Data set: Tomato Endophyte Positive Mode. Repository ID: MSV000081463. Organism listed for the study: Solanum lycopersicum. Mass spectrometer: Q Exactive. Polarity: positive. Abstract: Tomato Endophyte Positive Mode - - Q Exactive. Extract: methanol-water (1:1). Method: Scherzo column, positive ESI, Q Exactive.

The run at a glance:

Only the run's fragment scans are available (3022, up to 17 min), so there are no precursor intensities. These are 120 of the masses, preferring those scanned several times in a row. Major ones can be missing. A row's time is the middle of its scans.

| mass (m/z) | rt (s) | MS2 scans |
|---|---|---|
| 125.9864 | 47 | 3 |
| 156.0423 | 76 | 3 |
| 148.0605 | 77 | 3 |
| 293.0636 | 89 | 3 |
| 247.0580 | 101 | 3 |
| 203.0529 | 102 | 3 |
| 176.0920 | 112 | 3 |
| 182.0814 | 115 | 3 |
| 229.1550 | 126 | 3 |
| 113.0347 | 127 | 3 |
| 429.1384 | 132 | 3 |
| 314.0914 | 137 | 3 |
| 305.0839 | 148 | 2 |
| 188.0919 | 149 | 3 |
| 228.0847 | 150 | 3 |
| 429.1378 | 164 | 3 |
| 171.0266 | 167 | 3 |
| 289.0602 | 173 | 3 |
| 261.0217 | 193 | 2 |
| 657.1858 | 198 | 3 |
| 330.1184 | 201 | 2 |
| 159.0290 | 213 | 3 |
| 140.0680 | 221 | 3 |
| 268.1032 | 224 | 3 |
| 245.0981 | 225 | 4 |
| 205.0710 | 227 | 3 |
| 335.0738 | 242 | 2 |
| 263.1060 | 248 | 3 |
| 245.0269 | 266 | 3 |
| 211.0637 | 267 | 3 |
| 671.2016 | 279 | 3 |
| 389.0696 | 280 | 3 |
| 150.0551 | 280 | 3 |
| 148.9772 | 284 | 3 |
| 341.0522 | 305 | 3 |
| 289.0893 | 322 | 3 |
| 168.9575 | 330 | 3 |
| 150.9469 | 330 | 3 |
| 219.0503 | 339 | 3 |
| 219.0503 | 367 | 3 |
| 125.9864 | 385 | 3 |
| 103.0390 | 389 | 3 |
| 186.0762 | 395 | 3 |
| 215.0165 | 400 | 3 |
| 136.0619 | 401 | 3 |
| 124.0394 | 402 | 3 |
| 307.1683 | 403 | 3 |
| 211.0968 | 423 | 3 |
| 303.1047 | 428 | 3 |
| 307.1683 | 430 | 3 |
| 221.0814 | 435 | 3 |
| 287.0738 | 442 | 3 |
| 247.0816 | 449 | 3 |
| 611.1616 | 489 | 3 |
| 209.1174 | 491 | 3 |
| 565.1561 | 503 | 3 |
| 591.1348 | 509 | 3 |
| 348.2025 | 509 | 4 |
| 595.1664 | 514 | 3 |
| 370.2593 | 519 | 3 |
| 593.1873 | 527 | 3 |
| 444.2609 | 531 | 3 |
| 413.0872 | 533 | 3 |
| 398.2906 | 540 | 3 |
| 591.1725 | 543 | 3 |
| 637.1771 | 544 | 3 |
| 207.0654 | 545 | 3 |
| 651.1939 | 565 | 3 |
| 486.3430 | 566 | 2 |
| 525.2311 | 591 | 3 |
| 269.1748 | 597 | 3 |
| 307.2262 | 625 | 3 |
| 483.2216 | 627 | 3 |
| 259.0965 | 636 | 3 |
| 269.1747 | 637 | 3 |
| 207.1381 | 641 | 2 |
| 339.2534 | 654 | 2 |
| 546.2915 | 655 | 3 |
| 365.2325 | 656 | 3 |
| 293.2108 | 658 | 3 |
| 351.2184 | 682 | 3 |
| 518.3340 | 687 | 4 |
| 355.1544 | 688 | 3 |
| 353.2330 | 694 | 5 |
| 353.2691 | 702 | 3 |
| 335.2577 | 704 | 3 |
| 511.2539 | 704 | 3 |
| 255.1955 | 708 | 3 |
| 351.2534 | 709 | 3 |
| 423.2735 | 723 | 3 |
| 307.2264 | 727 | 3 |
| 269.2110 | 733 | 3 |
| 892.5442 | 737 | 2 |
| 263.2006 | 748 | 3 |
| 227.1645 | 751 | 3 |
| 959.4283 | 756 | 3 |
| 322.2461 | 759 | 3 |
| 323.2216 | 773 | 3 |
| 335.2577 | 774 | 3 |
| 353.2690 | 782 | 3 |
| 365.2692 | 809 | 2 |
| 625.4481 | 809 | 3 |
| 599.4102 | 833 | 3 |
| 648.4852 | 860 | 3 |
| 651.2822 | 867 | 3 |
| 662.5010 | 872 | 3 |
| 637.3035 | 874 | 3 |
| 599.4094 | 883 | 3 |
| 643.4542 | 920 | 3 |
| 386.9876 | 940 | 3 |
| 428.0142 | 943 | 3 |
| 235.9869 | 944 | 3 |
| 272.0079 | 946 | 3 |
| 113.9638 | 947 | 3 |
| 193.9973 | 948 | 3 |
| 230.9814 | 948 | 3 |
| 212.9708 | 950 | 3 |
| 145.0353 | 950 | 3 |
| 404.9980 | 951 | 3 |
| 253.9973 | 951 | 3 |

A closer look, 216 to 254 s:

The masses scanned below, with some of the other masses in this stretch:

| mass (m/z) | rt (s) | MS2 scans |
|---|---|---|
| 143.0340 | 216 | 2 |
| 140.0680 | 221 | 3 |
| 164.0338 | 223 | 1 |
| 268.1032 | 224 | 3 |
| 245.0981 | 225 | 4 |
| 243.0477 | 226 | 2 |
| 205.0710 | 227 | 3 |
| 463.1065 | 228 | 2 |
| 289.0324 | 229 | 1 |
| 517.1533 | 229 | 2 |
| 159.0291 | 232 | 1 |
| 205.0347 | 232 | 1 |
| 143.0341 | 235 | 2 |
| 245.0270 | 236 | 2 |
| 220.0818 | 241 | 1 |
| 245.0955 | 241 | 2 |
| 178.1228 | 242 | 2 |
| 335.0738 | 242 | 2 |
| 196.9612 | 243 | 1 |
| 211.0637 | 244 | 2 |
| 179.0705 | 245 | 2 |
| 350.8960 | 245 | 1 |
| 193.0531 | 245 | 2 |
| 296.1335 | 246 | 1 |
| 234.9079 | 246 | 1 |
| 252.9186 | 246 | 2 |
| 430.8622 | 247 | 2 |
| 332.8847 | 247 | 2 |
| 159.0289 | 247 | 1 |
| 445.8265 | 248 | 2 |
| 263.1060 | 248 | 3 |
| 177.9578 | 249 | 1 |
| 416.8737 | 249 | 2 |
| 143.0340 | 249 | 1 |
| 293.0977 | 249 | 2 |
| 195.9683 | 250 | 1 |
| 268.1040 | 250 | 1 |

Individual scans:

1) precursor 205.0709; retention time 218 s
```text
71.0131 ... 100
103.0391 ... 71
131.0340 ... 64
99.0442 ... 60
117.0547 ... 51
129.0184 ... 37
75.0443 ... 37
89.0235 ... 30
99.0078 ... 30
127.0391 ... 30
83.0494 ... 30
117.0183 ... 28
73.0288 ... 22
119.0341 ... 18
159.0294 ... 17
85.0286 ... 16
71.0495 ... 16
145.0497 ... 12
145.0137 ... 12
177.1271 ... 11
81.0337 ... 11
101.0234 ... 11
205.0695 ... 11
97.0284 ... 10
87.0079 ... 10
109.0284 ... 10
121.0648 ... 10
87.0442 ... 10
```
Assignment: The ion is C8H13O6+.
Peak assignments:
  m/z 71.0131 C3H3O2+ loss of C5H10O4
  m/z 71.0495 C4H7O+ loss of C4H6O5
  m/z 73.0288 C3H5O2+ loss of C5H8O4
  m/z 75.0443 C3H7O2+ loss of C5H6O4
  m/z 81.0337 C5H5O+ loss of C3H8O5
  m/z 83.0494 C5H7O+ loss of C3H6O5
  m/z 85.0286 C4H5O2+ loss of C4H8O4
  m/z 87.0079 C3H3O3+ loss of C5H10O3
  m/z 87.0442 C4H7O2+ loss of C4H6O4
  m/z 89.0235 C3H5O3+ loss of C5H8O3
  m/z 97.0284 C5H5O2+ loss of C3H8O4
  m/z 99.0078 C4H3O3+ loss of C4H10O3
  m/z 99.0442 C5H7O2+ loss of C3H6O4
  m/z 101.0234 C4H5O3+ loss of C4H8O3
  m/z 103.0391 C4H7O3+ loss of C4H6O3
  m/z 109.0284 C6H5O2+
  m/z 117.0183 C4H5O4+ loss of C4H8O2
  m/z 117.0547 C5H9O3+ loss of C3H4O3
  m/z 119.0341 C4H7O4+ loss of C4H6O2
  m/z 127.0391 C6H7O3+ loss of C2H6O3
  m/z 129.0184 C5H5O4+ loss of C3H8O2
  m/z 131.0340 C5H7O4+ loss of C3H6O2
  m/z 145.0137 C5H5O5+ loss of C3H8O
  m/z 145.0497 C6H9O4+ loss of C2H4O2
  m/z 159.0294 C6H7O5+ loss of C2H6O
  m/z 205.0695 precursor

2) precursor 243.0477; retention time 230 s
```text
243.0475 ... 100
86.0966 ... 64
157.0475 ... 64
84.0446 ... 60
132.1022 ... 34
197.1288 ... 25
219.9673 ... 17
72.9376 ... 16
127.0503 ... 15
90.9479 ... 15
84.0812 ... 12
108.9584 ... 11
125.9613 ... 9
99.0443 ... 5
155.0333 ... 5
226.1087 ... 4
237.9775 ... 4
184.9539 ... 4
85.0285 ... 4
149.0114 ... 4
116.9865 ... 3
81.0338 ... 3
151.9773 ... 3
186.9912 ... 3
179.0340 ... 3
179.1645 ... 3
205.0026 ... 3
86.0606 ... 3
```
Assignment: Neutral losses: C3H2O3 to 157.0475. By mass alone: 127.0503 C5H7N2O2+, 99.0443 C5H7O2+, 85.0285 C4H5O2+, 84.0446 C4H6NO+. Possible markers: 84.0446 (glutamate or glutamine fragment). No formula scored well. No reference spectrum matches.

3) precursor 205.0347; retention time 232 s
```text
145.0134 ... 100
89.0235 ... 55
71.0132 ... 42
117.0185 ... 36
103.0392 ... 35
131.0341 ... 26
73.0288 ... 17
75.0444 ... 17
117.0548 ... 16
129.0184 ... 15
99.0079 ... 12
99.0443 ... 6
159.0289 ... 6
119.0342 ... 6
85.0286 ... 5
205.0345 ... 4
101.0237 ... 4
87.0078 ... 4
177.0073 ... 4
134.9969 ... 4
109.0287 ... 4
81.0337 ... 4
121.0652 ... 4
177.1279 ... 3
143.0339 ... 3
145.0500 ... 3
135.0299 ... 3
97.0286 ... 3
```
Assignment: Tentative composition C7H9O7+.
Peak assignments:
  m/z 71.0132 C3H3O2+ loss of C4H6O5
  m/z 73.0288 C3H5O2+ loss of C4H4O5
  m/z 75.0444 C3H7O2+ loss of C4H2O5
  m/z 85.0286 C4H5O2+ loss of C3H4O5
  m/z 89.0235 C3H5O3+ loss of C4H4O4
  m/z 99.0079 C4H3O3+ loss of C3H6O4
  m/z 99.0443 C5H7O2+ loss of C2H2O5
  m/z 101.0237 C4H5O3+ loss of C3H4O4
  m/z 103.0392 C4H7O3+ loss of C3H2O4
  m/z 117.0185 C4H5O4+ loss of C3H4O3
  m/z 117.0548 C5H9O3+ loss of C2O4
  m/z 119.0342 C4H7O4+ loss of C3H2O3
  m/z 129.0184 C5H5O4+ loss of C2H4O3
  m/z 131.0341 C5H7O4+ loss of C2H2O3
  m/z 145.0134 C5H5O5+ loss of C2H4O2
  m/z 159.0289 C6H7O5+ loss of CH2O2
  m/z 205.0345 precursor

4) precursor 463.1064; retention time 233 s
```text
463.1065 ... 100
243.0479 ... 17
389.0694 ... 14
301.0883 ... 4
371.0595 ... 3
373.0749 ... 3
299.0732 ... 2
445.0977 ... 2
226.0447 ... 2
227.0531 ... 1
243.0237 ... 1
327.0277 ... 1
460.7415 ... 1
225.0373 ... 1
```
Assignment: Tentative composition C16H24NaO14+.
Peak assignments:
  m/z 227.0531 C8H12NaO6+
  m/z 243.0479 C8H12NaO7+
  m/z 299.0732 C11H16NaO8+ loss of C5H8O6
  m/z 301.0883 C11H18NaO8+ loss of C5H6O6
  m/z 371.0595 C13H16NaO11+ loss of C3H8O3
  m/z 373.0749 C13H18NaO11+ loss of C3H6O3
  m/z 389.0694 C13H18NaO12+ loss of C3H6O2
  m/z 445.0977 C16H22NaO13+ loss of H2O
  m/z 463.1065 precursor

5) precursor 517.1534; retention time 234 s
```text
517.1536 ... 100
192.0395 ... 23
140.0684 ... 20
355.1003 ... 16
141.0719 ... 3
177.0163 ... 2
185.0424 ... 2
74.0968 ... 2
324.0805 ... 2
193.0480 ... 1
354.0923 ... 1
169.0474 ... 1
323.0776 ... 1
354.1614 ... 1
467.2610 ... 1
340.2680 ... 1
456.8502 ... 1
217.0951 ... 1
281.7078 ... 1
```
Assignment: [M+Na]+ of C20H30O14; a weak lead is COc1cc(OC2OC(CO)C(O)C(O)C2O)cc(OC)c1OC1OC(CO)C(O)C(O)C1O or something close to it. Class: Organooxygen compounds.
Peak assignments:
  m/z 177.0163 C7H6NaO4+
  m/z 185.0424 C6H10NaO5+
  m/z 192.0395 C8H9NaO4+•
  m/z 193.0480 C8H10NaO4+
  m/z 355.1003 C14H20NaO9+ loss of C6H10O5
  m/z 517.1536 precursor

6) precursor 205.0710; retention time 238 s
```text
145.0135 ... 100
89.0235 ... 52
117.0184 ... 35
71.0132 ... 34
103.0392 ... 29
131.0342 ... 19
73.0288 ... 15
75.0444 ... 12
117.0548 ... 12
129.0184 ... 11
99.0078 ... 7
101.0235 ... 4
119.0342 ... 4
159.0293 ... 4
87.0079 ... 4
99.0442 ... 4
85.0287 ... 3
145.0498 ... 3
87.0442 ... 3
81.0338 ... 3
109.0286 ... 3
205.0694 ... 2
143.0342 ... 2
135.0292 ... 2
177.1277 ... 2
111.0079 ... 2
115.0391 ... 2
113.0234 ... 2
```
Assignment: The ion is C8H13O6+.
Peak assignments:
  m/z 71.0132 C3H3O2+ loss of C5H10O4
  m/z 73.0288 C3H5O2+ loss of C5H8O4
  m/z 75.0444 C3H7O2+ loss of C5H6O4
  m/z 89.0235 C3H5O3+ loss of C5H8O3
  m/z 99.0078 C4H3O3+ loss of C4H10O3
  m/z 101.0235 C4H5O3+ loss of C4H8O3
  m/z 103.0392 C4H7O3+ loss of C4H6O3
  m/z 117.0184 C4H5O4+ loss of C4H8O2
  m/z 117.0548 C5H9O3+ loss of C3H4O3
  m/z 119.0342 C4H7O4+ loss of C4H6O2
  m/z 129.0184 C5H5O4+ loss of C3H8O2
  m/z 131.0342 C5H7O4+ loss of C3H6O2
  m/z 145.0135 C5H5O5+ loss of C3H8O
  m/z 159.0293 C6H7O5+ loss of C2H6O
  m/z 205.0694 precursor

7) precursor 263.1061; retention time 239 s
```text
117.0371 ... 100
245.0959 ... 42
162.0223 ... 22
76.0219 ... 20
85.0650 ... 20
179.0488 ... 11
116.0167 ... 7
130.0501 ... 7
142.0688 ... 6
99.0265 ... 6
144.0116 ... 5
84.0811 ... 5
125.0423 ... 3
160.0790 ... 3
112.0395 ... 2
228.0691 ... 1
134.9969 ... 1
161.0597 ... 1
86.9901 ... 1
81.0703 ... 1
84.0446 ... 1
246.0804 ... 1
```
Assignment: C10H19N2O4S+; most likely C10H18N2O4S as [M+H]+. No structure assigned. Class: Carboxylic acids and derivatives.
Peak assignments:
  m/z 76.0219 C2H6NS+ loss of C8H13NO4
  m/z 84.0811 C5H10N+ loss of C5H9NO4S
  m/z 85.0650 C5H9O+ loss of C5H10N2O3S
  m/z 99.0265 C5H7S+ loss of C5H12N2O4
  m/z 116.0167 C4H6NOS+ loss of C6H13NO3
  m/z 117.0371 C5H9OS+ loss of C5H10N2O3
  m/z 130.0501 C5H8NO3+ loss of C5H11NOS
  m/z 142.0688 C7H12NS+ loss of C3H7NO4
  m/z 144.0116 C5H6NO2S+ loss of C5H13NO2
  m/z 162.0223 C5H8NO3S+ loss of C5H11NO
  m/z 179.0488 C5H11N2O3S+ loss of C5H8O
  m/z 245.0959 C10H17N2O3S+ loss of H2O

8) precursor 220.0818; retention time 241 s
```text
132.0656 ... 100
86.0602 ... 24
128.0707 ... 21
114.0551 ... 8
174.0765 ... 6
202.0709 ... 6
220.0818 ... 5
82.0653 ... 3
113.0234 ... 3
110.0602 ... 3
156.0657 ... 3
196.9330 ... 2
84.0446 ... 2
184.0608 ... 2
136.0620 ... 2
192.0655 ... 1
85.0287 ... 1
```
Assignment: [M+H]+ of C8H13NO6, probably 2-(1-carboxyethylamino)pentanedioic acid, CC(NC(CCC(=O)O)C(=O)O)C(=O)O. Class: Carboxylic acids and derivatives.
Peak assignments:
  m/z 86.0602 C4H8NO+ loss of C4H6O5
  m/z 114.0551 C5H8NO2+ loss of C3H6O4
  m/z 128.0707 C6H10NO2+ loss of C2H4O4
  m/z 132.0656 C5H10NO3+ loss of C3H4O3
  m/z 174.0765 C7H12NO4+ loss of CH2O2
  m/z 202.0709 C8H12NO5+ loss of H2O
  m/z 220.0818 precursor
Chance of each structure for C8H13NO6 [M+H]+:
  2-(1-carboxyethylamino)pentanedioic acid, CC(NC(CCC(=O)O)C(=O)O)C(=O)O: 0.76
  2-(1-carboxypropan-2-ylamino)butanedioic acid, CC(CC(=O)O)NC(CC(=O)O)C(=O)O: 0.04
  something else: 0.20

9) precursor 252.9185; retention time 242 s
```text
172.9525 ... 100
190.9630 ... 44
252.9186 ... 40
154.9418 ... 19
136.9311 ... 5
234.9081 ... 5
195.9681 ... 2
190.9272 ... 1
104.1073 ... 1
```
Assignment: Likely inorganic or metal-containing ion.

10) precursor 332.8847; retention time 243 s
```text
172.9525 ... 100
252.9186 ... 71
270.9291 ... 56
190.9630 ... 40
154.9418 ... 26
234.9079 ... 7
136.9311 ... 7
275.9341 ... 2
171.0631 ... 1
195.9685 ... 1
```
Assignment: Likely inorganic or metal-containing ion.

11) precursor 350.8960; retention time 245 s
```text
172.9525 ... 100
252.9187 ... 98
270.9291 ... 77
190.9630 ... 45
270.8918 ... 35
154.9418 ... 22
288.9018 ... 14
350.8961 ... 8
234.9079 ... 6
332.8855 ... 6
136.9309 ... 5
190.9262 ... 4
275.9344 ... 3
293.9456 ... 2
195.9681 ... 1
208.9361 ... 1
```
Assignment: Likely inorganic or metal-containing ion.

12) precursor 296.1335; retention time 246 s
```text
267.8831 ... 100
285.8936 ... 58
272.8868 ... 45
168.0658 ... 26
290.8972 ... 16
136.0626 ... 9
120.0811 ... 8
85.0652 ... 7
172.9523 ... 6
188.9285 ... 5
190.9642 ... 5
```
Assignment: By mass alone: 168.0658 C8H10NO3+, 120.0811 C8H10N+, 85.0652 C5H9O+. No formula scored well. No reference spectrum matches.

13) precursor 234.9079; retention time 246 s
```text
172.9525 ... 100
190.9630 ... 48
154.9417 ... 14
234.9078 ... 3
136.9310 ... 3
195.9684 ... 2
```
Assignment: Likely inorganic or metal-containing ion.

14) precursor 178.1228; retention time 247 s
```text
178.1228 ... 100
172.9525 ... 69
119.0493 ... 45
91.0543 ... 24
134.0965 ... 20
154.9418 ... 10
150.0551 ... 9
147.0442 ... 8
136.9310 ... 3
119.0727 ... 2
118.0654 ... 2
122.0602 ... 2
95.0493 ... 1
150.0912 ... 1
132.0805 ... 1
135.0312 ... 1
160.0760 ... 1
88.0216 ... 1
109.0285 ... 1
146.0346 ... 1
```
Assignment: The ion is C11H16NO+.

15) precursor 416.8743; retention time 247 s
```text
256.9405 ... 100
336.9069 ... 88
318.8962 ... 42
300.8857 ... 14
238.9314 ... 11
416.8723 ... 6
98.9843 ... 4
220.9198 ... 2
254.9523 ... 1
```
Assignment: Likely inorganic or metal-containing ion.

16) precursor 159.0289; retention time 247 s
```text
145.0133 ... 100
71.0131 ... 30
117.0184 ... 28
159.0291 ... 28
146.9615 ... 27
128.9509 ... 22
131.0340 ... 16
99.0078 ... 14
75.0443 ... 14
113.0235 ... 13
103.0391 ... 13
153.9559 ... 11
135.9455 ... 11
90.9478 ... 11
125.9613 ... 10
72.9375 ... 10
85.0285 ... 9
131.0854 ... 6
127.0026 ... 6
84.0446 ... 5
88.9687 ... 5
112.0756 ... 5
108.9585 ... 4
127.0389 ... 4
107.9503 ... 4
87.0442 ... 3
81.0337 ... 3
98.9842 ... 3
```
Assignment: Tentative composition C6H7O5+.
Peak assignments:
  m/z 71.0131 C3H3O2+ loss of C3H4O3
  m/z 75.0443 C3H7O2+ loss of C3O3
  m/z 85.0285 C4H5O2+ loss of C2H2O3
  m/z 99.0078 C4H3O3+ loss of C2H4O2
  m/z 103.0391 C4H7O3+ loss of C2O2
  m/z 113.0235 C5H5O3+ loss of CH2O2
  m/z 117.0184 C4H5O4+ loss of C2H2O
  m/z 127.0026 C5H3O4+ loss of CH4O
  m/z 131.0340 C5H7O4+ loss of CO
  m/z 145.0133 C5H5O5+ loss of CH2
  m/z 159.0291 precursor
Chance of each structure for C6H6O5 [M+H]+:
  COC(=O)C1CC(=O)OC1=O (in silico): 0.09
  methyl 3,5-dioxooxolane-2-carboxylate, COC(=O)C1OC(=O)CC1=O: 0.04
  something else: 0.87

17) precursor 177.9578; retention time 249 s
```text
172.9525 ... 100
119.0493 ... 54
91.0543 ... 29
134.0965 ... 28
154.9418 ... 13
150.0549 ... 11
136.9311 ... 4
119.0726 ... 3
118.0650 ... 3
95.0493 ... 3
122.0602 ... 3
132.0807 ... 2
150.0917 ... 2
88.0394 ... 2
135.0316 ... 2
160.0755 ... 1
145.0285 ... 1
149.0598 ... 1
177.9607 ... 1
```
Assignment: No formula scored well. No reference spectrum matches.

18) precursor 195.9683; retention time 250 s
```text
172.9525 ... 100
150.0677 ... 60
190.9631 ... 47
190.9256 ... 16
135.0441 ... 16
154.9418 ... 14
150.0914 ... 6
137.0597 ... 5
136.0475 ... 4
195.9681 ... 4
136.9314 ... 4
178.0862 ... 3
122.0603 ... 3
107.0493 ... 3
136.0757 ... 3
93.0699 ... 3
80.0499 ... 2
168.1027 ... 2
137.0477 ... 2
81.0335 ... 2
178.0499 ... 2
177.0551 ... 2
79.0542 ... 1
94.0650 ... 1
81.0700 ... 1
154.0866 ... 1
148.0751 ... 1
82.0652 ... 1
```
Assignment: Likely inorganic or metal-containing ion. A better scan would help confirm this.

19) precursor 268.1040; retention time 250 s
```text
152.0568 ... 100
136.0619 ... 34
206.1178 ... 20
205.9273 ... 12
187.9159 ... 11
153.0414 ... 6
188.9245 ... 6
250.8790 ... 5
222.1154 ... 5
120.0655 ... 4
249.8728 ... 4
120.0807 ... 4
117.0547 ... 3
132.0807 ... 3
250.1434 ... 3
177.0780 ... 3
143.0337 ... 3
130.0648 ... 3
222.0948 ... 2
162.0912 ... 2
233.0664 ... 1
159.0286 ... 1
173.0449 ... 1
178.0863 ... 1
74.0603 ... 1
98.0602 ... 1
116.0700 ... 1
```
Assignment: C10H14N5O4+; most likely C10H13N5O4 as [M+H]+. No structure assigned.
Peak assignments:
  m/z 120.0655 C4H10NO3+ loss of C6H4N4O
  m/z 136.0619 C5H6N5+ loss of C5H8O4
  m/z 152.0568 C5H6N5O+ loss of C5H8O3
  m/z 153.0414 C5H5N4O2+ loss of C5H9NO2
Chance of each structure for C10H13N5O4 [M+H]+:
  2'-Deoxyguanosine, N=c1nc(O)c2ncn(C3CC(O)C(CO)O3)c2[nH]1: 0.09
  Nc1nc(=O)c2ncn(C3OC(CO)CC3O)c2[nH]1: 0.04
  something else: 0.87

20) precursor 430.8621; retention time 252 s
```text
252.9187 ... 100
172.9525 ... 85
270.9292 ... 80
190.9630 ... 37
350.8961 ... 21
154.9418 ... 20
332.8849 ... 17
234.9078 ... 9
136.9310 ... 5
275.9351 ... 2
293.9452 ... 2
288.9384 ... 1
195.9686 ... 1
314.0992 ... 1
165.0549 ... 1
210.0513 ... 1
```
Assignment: Likely inorganic or metal-containing ion.

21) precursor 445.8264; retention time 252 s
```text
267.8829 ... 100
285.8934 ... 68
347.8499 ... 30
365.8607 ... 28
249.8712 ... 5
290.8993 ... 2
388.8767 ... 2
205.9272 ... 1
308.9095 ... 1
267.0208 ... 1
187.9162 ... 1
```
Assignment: Likely inorganic or metal-containing ion.

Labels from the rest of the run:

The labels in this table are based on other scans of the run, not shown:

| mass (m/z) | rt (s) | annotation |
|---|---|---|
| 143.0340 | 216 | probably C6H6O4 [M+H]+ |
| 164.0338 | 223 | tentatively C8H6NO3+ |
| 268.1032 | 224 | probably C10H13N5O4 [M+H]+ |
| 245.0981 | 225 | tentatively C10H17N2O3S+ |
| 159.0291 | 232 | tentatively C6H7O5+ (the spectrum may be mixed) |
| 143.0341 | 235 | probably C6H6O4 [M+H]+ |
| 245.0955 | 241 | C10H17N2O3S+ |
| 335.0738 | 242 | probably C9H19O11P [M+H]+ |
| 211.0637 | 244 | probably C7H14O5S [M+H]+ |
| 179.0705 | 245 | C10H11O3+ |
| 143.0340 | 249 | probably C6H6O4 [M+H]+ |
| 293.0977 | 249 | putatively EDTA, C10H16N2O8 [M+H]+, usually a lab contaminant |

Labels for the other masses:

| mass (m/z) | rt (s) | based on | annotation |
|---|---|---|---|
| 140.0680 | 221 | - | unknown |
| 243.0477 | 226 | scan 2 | unknown |
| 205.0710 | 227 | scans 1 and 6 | C8H13O6+ |
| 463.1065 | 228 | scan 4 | tentatively C16H24NaO14+ |
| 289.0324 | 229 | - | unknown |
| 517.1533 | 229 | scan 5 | tentatively COc1cc(OC2OC(CO)C(O)C(O)C2O)cc(OC)c1OC1OC(CO)C(O)C(O)C1O or an isomer, C20H30O14 [M+Na]+ |
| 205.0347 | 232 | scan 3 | tentatively C7H9O7+ |
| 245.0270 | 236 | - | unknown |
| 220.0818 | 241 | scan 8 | likely 2-(1-carboxyethylamino)pentanedioic acid, C8H13NO6 [M+H]+ |
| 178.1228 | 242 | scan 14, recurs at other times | probably C11H16NO+ (perhaps background, or a peak's tail) |
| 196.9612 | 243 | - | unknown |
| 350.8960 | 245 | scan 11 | probably an inorganic or metal-containing ion |
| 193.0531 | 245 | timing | probably [M+H-H2O]+ of the molecule that gives 211.0637 (C7H14O5S) |
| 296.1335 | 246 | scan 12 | unknown |
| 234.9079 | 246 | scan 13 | probably an inorganic or metal-containing ion |
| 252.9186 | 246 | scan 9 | probably an inorganic or metal-containing ion |
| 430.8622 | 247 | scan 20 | probably an inorganic or metal-containing ion |
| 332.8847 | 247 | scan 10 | probably an inorganic or metal-containing ion |
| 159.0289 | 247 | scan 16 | tentatively C6H7O5+ |
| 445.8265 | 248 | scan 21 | probably an inorganic or metal-containing ion |
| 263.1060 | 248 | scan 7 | probably C10H18N2O4S [M+H]+ |
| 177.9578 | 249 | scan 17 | unknown |
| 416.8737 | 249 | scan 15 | probably an inorganic or metal-containing ion |
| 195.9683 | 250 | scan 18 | probably an inorganic or metal-containing ion |
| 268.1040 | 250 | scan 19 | probably C10H13N5O4 [M+H]+ |

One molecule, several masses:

- At 244 s, 2 masses probably come from one molecule, C7H14O5S: 211.0637 [M+H]+ and 193.0531 [M+H-H2O]+.